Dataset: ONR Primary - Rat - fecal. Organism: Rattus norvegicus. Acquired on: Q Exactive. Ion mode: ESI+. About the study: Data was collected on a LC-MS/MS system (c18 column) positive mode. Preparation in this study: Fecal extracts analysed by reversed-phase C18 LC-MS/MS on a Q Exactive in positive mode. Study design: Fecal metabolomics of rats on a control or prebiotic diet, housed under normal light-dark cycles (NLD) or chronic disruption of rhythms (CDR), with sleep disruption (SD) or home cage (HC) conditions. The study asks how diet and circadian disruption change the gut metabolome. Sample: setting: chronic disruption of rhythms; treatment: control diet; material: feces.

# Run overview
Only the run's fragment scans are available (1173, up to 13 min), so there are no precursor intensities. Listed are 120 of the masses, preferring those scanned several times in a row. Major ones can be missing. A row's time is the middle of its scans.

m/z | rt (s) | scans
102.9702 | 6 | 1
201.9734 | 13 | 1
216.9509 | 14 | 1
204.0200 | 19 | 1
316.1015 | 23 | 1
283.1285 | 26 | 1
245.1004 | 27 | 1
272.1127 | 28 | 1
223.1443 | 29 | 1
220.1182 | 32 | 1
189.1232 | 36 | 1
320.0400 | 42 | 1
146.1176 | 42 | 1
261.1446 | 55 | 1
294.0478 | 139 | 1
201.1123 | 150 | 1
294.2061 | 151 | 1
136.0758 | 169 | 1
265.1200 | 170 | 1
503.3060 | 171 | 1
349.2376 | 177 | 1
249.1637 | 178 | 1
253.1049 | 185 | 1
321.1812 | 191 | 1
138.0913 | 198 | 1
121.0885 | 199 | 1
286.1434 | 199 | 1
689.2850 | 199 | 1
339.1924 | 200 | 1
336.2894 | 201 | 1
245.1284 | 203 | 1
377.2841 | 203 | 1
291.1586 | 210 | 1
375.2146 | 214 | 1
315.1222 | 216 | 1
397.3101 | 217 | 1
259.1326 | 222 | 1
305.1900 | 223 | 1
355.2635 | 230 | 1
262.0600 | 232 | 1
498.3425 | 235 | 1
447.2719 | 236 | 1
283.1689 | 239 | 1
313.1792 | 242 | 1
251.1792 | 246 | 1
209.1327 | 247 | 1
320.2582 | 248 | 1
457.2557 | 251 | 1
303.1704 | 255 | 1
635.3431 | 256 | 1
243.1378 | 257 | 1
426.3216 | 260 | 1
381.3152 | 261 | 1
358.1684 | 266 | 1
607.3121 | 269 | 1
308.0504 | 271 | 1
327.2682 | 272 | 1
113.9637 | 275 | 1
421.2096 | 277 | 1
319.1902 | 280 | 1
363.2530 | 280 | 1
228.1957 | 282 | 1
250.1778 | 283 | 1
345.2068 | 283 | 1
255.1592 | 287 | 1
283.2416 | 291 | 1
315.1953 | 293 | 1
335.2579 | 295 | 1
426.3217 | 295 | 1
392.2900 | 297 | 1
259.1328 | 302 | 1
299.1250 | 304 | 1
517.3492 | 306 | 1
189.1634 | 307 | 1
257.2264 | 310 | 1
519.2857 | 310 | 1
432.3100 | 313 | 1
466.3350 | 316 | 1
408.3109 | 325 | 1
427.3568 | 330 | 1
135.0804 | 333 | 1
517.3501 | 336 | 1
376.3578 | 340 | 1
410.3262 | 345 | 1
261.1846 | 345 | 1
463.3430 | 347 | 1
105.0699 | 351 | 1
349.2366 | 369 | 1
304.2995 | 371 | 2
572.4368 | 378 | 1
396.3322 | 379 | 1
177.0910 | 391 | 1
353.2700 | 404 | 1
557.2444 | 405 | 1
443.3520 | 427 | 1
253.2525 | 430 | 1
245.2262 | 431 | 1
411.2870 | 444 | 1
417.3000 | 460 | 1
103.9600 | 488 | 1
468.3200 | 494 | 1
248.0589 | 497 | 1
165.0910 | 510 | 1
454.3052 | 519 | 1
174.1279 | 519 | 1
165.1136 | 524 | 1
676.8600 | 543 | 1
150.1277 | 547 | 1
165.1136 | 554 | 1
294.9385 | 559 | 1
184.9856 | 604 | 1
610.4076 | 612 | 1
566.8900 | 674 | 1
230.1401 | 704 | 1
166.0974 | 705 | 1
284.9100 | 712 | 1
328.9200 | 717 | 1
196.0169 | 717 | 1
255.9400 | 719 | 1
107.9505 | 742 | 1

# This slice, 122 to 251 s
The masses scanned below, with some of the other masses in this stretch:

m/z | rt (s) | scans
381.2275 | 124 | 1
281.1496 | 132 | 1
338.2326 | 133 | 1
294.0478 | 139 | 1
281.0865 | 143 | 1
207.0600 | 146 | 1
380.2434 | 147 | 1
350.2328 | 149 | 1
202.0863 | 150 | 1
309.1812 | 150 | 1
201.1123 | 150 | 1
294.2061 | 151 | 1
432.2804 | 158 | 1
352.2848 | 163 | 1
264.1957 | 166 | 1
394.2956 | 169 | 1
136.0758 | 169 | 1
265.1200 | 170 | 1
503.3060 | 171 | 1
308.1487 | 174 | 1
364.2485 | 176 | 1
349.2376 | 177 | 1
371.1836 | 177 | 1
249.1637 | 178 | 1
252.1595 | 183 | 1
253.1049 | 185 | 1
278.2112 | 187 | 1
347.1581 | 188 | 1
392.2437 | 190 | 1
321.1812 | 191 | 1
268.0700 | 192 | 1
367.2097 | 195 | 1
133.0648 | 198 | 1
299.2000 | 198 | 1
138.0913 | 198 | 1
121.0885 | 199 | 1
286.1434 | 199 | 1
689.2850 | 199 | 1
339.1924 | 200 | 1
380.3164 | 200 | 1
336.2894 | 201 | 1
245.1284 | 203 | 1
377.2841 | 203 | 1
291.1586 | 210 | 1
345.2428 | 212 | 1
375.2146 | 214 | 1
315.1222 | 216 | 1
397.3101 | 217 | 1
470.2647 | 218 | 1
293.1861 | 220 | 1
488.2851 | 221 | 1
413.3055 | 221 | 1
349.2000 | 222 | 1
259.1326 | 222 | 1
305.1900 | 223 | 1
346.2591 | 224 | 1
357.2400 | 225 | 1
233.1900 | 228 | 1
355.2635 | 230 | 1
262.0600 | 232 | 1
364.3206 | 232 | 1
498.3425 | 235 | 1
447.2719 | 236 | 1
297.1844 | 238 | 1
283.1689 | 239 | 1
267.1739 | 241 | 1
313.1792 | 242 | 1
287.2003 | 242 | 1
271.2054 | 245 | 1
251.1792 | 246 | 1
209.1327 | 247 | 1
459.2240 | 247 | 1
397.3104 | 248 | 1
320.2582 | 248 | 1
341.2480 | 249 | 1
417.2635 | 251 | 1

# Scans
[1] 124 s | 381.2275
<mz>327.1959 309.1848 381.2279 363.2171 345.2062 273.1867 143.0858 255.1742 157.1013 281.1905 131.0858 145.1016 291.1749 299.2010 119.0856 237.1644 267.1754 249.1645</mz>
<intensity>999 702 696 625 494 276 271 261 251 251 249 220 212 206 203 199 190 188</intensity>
Ion formula C21H33O6+; adduct and structure open.
Peak formulas, by exact mass: 119.0856: C9H11+; 131.0858: C10H11+; 143.0858: C11H11+; 145.1016: C11H13+; 157.1013: C12H13+; 237.1644: C18H21+; 249.1645: C19H21+; 255.1742: C18H23O+; 267.1754: C19H23O+; 281.1905: C20H25O+; 291.1749: C21H23O+; 299.2010: C20H27O2+; 309.1848: C21H25O2+; 327.1959: C21H27O3+; 345.2062: C21H29O4+; 363.2171: C21H31O5+; 381.2279: C21H33O6+ precursor

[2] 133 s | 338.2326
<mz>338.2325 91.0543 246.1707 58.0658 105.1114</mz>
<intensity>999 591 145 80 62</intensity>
Tentative composition C19H32NO4+.
Candidates for C19H28O4 [M+NH4]+, with the chance of each: 27% 12-oxo-12-phenylmethoxydodecanoic acid, O=C(O)CCCCCCCCCCC(=O)OCc1ccccc1; 73% not listed
Peak formulas, by exact mass: 58.0658: C3H8N+; 91.0543: C7H7+; 246.1707: C12H24NO4+; 338.2325: C19H32NO4+ precursor

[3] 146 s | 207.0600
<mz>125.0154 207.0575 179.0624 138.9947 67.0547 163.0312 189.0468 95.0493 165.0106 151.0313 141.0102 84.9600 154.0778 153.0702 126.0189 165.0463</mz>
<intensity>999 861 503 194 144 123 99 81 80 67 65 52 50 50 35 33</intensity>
Ion formula C12H12ClO+; adduct and structure open.
Peak formulas, by exact mass: 67.0547: C5H7+; 95.0493: C6H7O+; 125.0154: C7H6Cl+; 138.9947: C7H4ClO+; 141.0102: C7H6ClO+; 151.0313: C9H8Cl+; 153.0702: C12H9+; 163.0312: C10H8Cl+; 165.0106: C9H6ClO+; 179.0624: C11H12Cl+; 189.0468: C12H10Cl+; 207.0575: C12H12ClO+ precursor

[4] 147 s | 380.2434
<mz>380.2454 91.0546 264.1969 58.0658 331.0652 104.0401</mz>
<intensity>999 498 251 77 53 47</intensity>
Ion formula C21H34NO5+; adduct and structure open.
Candidates for C21H33NO5 [M+H]+, with the chance of each: 11% CCCCCCCOC(=O)C(C)N(C)C(=O)OCCOCc1ccccc1; 89% not listed
Peak formulas, by exact mass: 58.0658: C3H8N+; 91.0546: C7H7+; 264.1969: C16H26NO2+; 380.2454: C21H34NO5+ precursor

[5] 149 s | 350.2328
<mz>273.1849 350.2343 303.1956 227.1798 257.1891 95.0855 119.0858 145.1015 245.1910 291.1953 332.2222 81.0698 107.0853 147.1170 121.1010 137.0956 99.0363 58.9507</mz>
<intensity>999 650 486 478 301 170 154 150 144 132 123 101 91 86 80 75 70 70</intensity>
Ion formula C20H32NO4+; adduct and structure open.
Peak formulas, by exact mass: 81.0698: C6H9+; 95.0855: C7H11+; 107.0853: C8H11+; 119.0858: C9H11+; 121.1010: C9H13+; 137.0956: C9H13O+; 145.1015: C11H13+; 147.1170: C11H15+; 227.1798: C17H23+; 245.1910: C17H25O+; 273.1849: C18H25O2+; 291.1953: C18H27O3+; 303.1956: C19H27O3+; 332.2222: C20H30NO3+; 350.2343: C20H32NO4+ precursor

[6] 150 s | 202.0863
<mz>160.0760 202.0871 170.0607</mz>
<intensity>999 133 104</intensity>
Ion formula C12H12NO2+; adduct and structure open.
Peak formulas, by exact mass: 160.0760: C10H10NO+; 170.0607: C11H8NO+; 202.0871: C12H12NO2+ precursor

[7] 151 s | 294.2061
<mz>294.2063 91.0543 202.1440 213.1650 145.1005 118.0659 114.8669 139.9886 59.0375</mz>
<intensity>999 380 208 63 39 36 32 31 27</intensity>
Tentative composition C17H28NO3+.
Peak formulas, by exact mass: 91.0543: C7H7+; 118.0659: C8H8N+; 145.1005: C11H13+; 202.1440: C10H20NO3+; 213.1650: C16H21+; 294.2063: C17H28NO3+ precursor

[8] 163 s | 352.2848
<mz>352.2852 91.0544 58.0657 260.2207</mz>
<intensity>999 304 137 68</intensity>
Ion formula C21H38NO3+; adduct and structure open. Likely class: Benzene and substituted derivatives.
Peak formulas, by exact mass: 58.0657: C3H8N+; 91.0544: C7H7+; 352.2852: C21H38NO3+ precursor

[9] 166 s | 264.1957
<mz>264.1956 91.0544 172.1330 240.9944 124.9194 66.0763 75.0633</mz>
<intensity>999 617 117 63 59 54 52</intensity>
Ion formula C16H26NO2+; adduct and structure open.
Peak formulas, by exact mass: 91.0544: C7H7+; 172.1330: C9H18NO2+; 264.1956: C16H26NO2+ precursor

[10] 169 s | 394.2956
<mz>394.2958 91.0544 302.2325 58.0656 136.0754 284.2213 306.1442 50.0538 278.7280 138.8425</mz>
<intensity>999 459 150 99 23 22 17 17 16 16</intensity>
Tentative composition C23H40NO4+.
Peak formulas, by exact mass: 58.0656: C3H8N+; 91.0544: C7H7+; 136.0754: C8H10NO+; 284.2213: C16H30NO3+; 302.2325: C16H32NO4+; 394.2958: C23H40NO4+ precursor

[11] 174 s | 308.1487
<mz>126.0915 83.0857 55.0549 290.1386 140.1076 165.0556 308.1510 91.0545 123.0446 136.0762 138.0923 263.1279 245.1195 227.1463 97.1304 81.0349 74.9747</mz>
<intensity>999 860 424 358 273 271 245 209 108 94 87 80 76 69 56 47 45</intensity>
Ion formula C16H22NO5+; adduct and structure open.
Peak formulas, by exact mass: 55.0549: C4H7+; 83.0857: C6H11+; 91.0545: C7H7+; 123.0446: C7H7O2+; 126.0915: C7H12NO+; 136.0762: C8H10NO+; 138.0923: C8H12NO+; 140.1076: C8H14NO+; 165.0556: C9H9O3+; 263.1279: C15H19O4+; 290.1386: C16H20NO4+; 308.1510: C16H22NO5+ precursor

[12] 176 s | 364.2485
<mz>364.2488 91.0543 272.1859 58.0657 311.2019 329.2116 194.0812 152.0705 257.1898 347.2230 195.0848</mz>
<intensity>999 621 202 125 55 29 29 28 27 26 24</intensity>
Ion formula C21H34NO4+; adduct and structure open.
Peak formulas, by exact mass: 58.0657: C3H8N+; 91.0543: C7H7+; 152.0705: C8H10NO2+; 194.0812: C10H12NO3+; 257.1898: C18H25O+; 272.1859: C14H26NO4+; 311.2019: C21H27O2+; 329.2116: C21H29O3+; 347.2230: C21H31O4+; 364.2488: C21H34NO4+ precursor

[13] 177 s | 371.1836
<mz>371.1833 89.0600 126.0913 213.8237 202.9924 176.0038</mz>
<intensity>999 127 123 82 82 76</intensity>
Ion formula C20H28NaO5+; adduct and structure open. This ion alone may not settle the call.

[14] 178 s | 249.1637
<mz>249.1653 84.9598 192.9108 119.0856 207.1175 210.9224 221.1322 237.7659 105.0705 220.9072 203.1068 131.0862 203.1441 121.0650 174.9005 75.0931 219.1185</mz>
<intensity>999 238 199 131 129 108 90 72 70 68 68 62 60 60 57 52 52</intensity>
Tentative composition C19H21+. This scan alone may not settle the call.

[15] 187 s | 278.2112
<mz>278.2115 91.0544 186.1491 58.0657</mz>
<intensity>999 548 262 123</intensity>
Likely formula C17H28NO2 ([M]+, ion C17H28NO2+).
Candidates for C17H28NO2 [M]+, with the chance of each: 24% C[N+](C)(CCCCCCCC(=O)O)Cc1ccccc1 (in silico); 76% not listed
Peak formulas, by exact mass: 58.0657: C3H8N+; 91.0544: C7H7+; 186.1491: C10H20NO2+; 278.2115: C17H28NO2+ precursor

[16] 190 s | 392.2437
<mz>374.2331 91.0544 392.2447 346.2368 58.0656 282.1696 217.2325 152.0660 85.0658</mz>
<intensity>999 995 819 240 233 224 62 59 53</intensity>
Ion formula C22H34NO5+; adduct and structure open.
Peak formulas, by exact mass: 58.0656: C3H8N+; 85.0658: C5H9O+; 91.0544: C7H7+; 282.1696: C15H24NO4+; 346.2368: C21H32NO3+; 374.2331: C22H32NO4+; 392.2447: C22H34NO5+ precursor

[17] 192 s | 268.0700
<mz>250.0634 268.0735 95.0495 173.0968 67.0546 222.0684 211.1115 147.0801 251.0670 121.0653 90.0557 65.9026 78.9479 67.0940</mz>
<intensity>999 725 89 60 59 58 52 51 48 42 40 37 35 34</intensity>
Small ions: 95.0495 C6H7O+, 67.0546 C5H7+.

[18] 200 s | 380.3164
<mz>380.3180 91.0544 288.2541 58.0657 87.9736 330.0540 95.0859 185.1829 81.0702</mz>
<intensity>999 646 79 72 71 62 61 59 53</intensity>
Ion formula C23H42NO3+; adduct and structure open.
Peak formulas, by exact mass: 58.0657: C3H8N+; 81.0702: C6H9+; 91.0544: C7H7+; 95.0859: C7H11+; 288.2541: C16H34NO3+; 380.3180: C23H42NO3+ precursor

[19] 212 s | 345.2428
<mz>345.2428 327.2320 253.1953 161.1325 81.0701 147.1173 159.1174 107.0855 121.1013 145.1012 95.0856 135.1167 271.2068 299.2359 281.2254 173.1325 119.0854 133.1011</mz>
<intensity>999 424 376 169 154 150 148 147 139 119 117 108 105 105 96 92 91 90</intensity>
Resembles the [M+H-H2O]+ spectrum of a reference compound (COC(=O)C1(C)CCCC2(C)C3CCC4CC3(CCC12)CC4C(=O)O, m/z 331.2268); the precursor differs by +CH2. That gives C22H33O3+. The link is tentative.
Peak formulas, by exact mass: 81.0701: C6H9+; 95.0856: C7H11+; 107.0855: C8H11+; 119.0854: C9H11+; 121.1013: C9H13+; 133.1011: C10H13+; 135.1167: C10H15+; 145.1012: C11H13+; 147.1173: C11H15+; 159.1174: C12H15+; 161.1325: C12H17+; 173.1325: C13H17+; 253.1953: C19H25+; 271.2068: C19H27O+; 327.2320: C22H31O2+; 345.2428: C22H33O3+ precursor

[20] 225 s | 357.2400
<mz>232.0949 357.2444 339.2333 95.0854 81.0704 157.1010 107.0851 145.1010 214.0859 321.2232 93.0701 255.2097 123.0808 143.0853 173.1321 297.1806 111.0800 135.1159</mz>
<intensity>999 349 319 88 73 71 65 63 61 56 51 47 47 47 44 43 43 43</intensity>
Small ions: 157.1010 C12H13+, 145.1010 C11H13+, 107.0851 C8H11+, 95.0854 C7H11+, 93.0701 C7H9+, 81.0704 C6H9+.

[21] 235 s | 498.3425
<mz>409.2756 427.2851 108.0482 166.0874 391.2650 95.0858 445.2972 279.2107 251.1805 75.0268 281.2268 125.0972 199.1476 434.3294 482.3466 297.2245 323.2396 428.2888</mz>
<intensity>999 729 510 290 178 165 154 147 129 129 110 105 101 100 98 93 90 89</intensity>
Ion formula C27H48NO7+; adduct and structure open. Likely class: Steroids and steroid derivatives.
Peak formulas, by exact mass: 95.0858: C7H11+; 125.0972: C8H13O+; 166.0874: C9H12NO2+; 199.1476: C15H19+; 251.1805: C19H23+; 409.2756: C27H37O3+; 427.2851: C27H39O4+; 445.2972: C27H41O5+

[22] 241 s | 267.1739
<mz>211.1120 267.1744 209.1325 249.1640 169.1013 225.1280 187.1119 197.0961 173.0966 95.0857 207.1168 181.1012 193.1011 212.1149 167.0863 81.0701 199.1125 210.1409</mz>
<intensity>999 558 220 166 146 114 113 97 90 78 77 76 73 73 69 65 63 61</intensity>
Ion formula C19H23O+; adduct and structure open.
Peak formulas, by exact mass: 81.0701: C6H9+; 95.0857: C7H11+; 167.0863: C13H11+; 169.1013: C13H13+; 173.0966: C12H13O+; 181.1012: C14H13+; 187.1119: C13H15O+; 193.1011: C15H13+; 197.0961: C14H13O+; 199.1125: C14H15O+; 207.1168: C16H15+; 209.1325: C16H17+; 211.1120: C15H15O+; 225.1280: C16H17O+; 249.1640: C19H21+; 267.1744: C19H23O+ precursor

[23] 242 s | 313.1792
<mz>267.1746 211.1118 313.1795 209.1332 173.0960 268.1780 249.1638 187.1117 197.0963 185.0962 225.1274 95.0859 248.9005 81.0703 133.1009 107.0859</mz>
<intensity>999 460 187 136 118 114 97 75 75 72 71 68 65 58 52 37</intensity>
Ion formula C20H25O3+; adduct and structure open.
Peak formulas, by exact mass: 81.0703: C6H9+; 95.0859: C7H11+; 133.1009: C10H13+; 173.0960: C12H13O+; 185.0962: C13H13O+; 187.1117: C13H15O+; 197.0963: C14H13O+; 209.1332: C16H17+; 211.1118: C15H15O+; 225.1274: C16H17O+; 249.1638: C19H21+; 267.1746: C19H23O+; 313.1795: C20H25O3+ precursor

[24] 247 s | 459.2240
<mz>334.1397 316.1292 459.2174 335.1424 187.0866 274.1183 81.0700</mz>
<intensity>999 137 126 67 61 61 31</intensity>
Tentative composition C23H31N4O6+.
Peak formulas, by exact mass: 187.0866: C11H11N2O+; 274.1183: C14H16N3O3+; 316.1292: C16H18N3O4+; 334.1397: C16H20N3O5+

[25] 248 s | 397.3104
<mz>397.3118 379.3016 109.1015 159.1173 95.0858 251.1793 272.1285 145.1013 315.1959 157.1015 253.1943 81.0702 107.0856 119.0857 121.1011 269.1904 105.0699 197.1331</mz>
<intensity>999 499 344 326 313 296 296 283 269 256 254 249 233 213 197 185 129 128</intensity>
Ion formula C27H41O2+; adduct and structure open.
Peak formulas, by exact mass: 81.0702: C6H9+; 95.0858: C7H11+; 105.0699: C8H9+; 107.0856: C8H11+; 109.1015: C8H13+; 119.0857: C9H11+; 121.1011: C9H13+; 145.1013: C11H13+; 157.1015: C12H13+; 159.1173: C12H15+; 197.1331: C15H17+; 251.1793: C19H23+; 253.1943: C19H25+; 269.1904: C19H25O+; 379.3016: C27H39O+; 397.3118: C27H41O2+ precursor

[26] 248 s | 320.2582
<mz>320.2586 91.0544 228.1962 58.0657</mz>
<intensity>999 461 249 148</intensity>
Likely formula C20H34NO2 ([M]+, ion C20H34NO2+). Likely class: Benzene and substituted derivatives.
Candidates for C20H34NO2 [M]+, with the chance of each: 17% C[N+](C)(CCCCCCCCCCC(=O)O)Cc1ccccc1 (in silico); 83% not listed
Peak formulas, by exact mass: 58.0657: C3H8N+; 91.0544: C7H7+; 228.1962: C13H26NO2+; 320.2586: C20H34NO2+ precursor

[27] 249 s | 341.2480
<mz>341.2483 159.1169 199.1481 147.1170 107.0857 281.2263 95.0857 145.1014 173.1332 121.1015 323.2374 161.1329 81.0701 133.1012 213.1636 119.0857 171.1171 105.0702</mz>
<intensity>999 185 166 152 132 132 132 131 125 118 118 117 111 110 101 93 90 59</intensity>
Ion formula C23H33O2+; adduct and structure open.
Peak formulas, by exact mass: 81.0701: C6H9+; 95.0857: C7H11+; 105.0702: C8H9+; 107.0857: C8H11+; 119.0857: C9H11+; 121.1015: C9H13+; 133.1012: C10H13+; 145.1014: C11H13+; 147.1170: C11H15+; 159.1169: C12H15+; 161.1329: C12H17+; 171.1171: C13H15+; 173.1332: C13H17+; 199.1481: C15H19+; 213.1636: C16H21+; 281.2263: C21H29+; 323.2374: C23H31O+; 341.2483: C23H33O2+ precursor

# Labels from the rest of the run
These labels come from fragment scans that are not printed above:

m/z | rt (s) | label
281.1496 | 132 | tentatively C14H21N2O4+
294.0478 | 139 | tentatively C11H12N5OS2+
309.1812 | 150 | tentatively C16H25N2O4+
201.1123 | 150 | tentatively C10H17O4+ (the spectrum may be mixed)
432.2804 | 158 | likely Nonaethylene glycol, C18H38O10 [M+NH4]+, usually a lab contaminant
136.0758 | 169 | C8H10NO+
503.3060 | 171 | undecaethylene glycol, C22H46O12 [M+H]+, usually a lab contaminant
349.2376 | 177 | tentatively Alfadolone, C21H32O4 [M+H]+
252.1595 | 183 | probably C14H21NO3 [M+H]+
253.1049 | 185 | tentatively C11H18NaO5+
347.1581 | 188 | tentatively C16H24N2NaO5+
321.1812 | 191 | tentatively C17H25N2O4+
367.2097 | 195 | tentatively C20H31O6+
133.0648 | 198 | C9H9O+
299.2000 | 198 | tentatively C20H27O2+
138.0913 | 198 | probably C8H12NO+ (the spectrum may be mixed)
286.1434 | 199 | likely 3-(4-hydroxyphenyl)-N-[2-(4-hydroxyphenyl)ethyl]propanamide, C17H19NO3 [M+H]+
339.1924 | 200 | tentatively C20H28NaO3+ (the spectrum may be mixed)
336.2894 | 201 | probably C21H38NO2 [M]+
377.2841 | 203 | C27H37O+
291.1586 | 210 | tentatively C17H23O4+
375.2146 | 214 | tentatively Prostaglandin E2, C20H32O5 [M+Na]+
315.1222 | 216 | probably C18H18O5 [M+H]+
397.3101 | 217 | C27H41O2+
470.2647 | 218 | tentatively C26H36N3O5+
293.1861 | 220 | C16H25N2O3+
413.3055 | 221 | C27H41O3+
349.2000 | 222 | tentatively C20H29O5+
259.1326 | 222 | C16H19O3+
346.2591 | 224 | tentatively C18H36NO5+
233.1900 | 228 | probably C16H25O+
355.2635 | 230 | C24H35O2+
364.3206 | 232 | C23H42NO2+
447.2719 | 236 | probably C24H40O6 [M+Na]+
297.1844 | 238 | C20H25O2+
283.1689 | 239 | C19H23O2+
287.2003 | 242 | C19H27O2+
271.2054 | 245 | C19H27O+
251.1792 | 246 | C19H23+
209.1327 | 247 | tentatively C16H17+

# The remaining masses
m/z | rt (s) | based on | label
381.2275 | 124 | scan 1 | C21H33O6+
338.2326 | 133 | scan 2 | tentatively C19H32NO4+
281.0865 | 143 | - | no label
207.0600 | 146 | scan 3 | C12H12ClO+
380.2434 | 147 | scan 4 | C21H34NO5+
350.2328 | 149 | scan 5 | C20H32NO4+
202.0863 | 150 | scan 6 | C12H12NO2+
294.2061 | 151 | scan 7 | tentatively C17H28NO3+
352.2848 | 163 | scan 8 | C21H38NO3+
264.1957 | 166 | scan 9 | C16H26NO2+
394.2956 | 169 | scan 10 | tentatively C23H40NO4+
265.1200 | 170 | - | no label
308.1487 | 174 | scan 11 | C16H22NO5+
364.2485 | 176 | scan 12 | C21H34NO4+
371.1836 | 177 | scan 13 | probably C20H28NaO5+
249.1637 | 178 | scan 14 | tentatively C19H21+
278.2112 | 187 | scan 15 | probably C17H28NO2 [M]+
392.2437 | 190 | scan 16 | C22H34NO5+
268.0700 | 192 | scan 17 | no label
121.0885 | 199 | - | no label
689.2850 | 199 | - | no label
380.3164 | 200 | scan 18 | C23H42NO3+
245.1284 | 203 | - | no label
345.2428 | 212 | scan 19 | C22H33O3+
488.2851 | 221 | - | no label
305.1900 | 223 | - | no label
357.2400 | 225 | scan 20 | no label
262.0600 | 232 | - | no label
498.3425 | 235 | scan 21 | C27H48NO7+
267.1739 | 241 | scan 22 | C19H23O+
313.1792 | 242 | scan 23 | C20H25O3+
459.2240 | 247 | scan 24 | tentatively C23H31N4O6+
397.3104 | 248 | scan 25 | C27H41O2+
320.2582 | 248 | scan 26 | probably C20H34NO2 [M]+
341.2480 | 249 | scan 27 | C23H33O2+
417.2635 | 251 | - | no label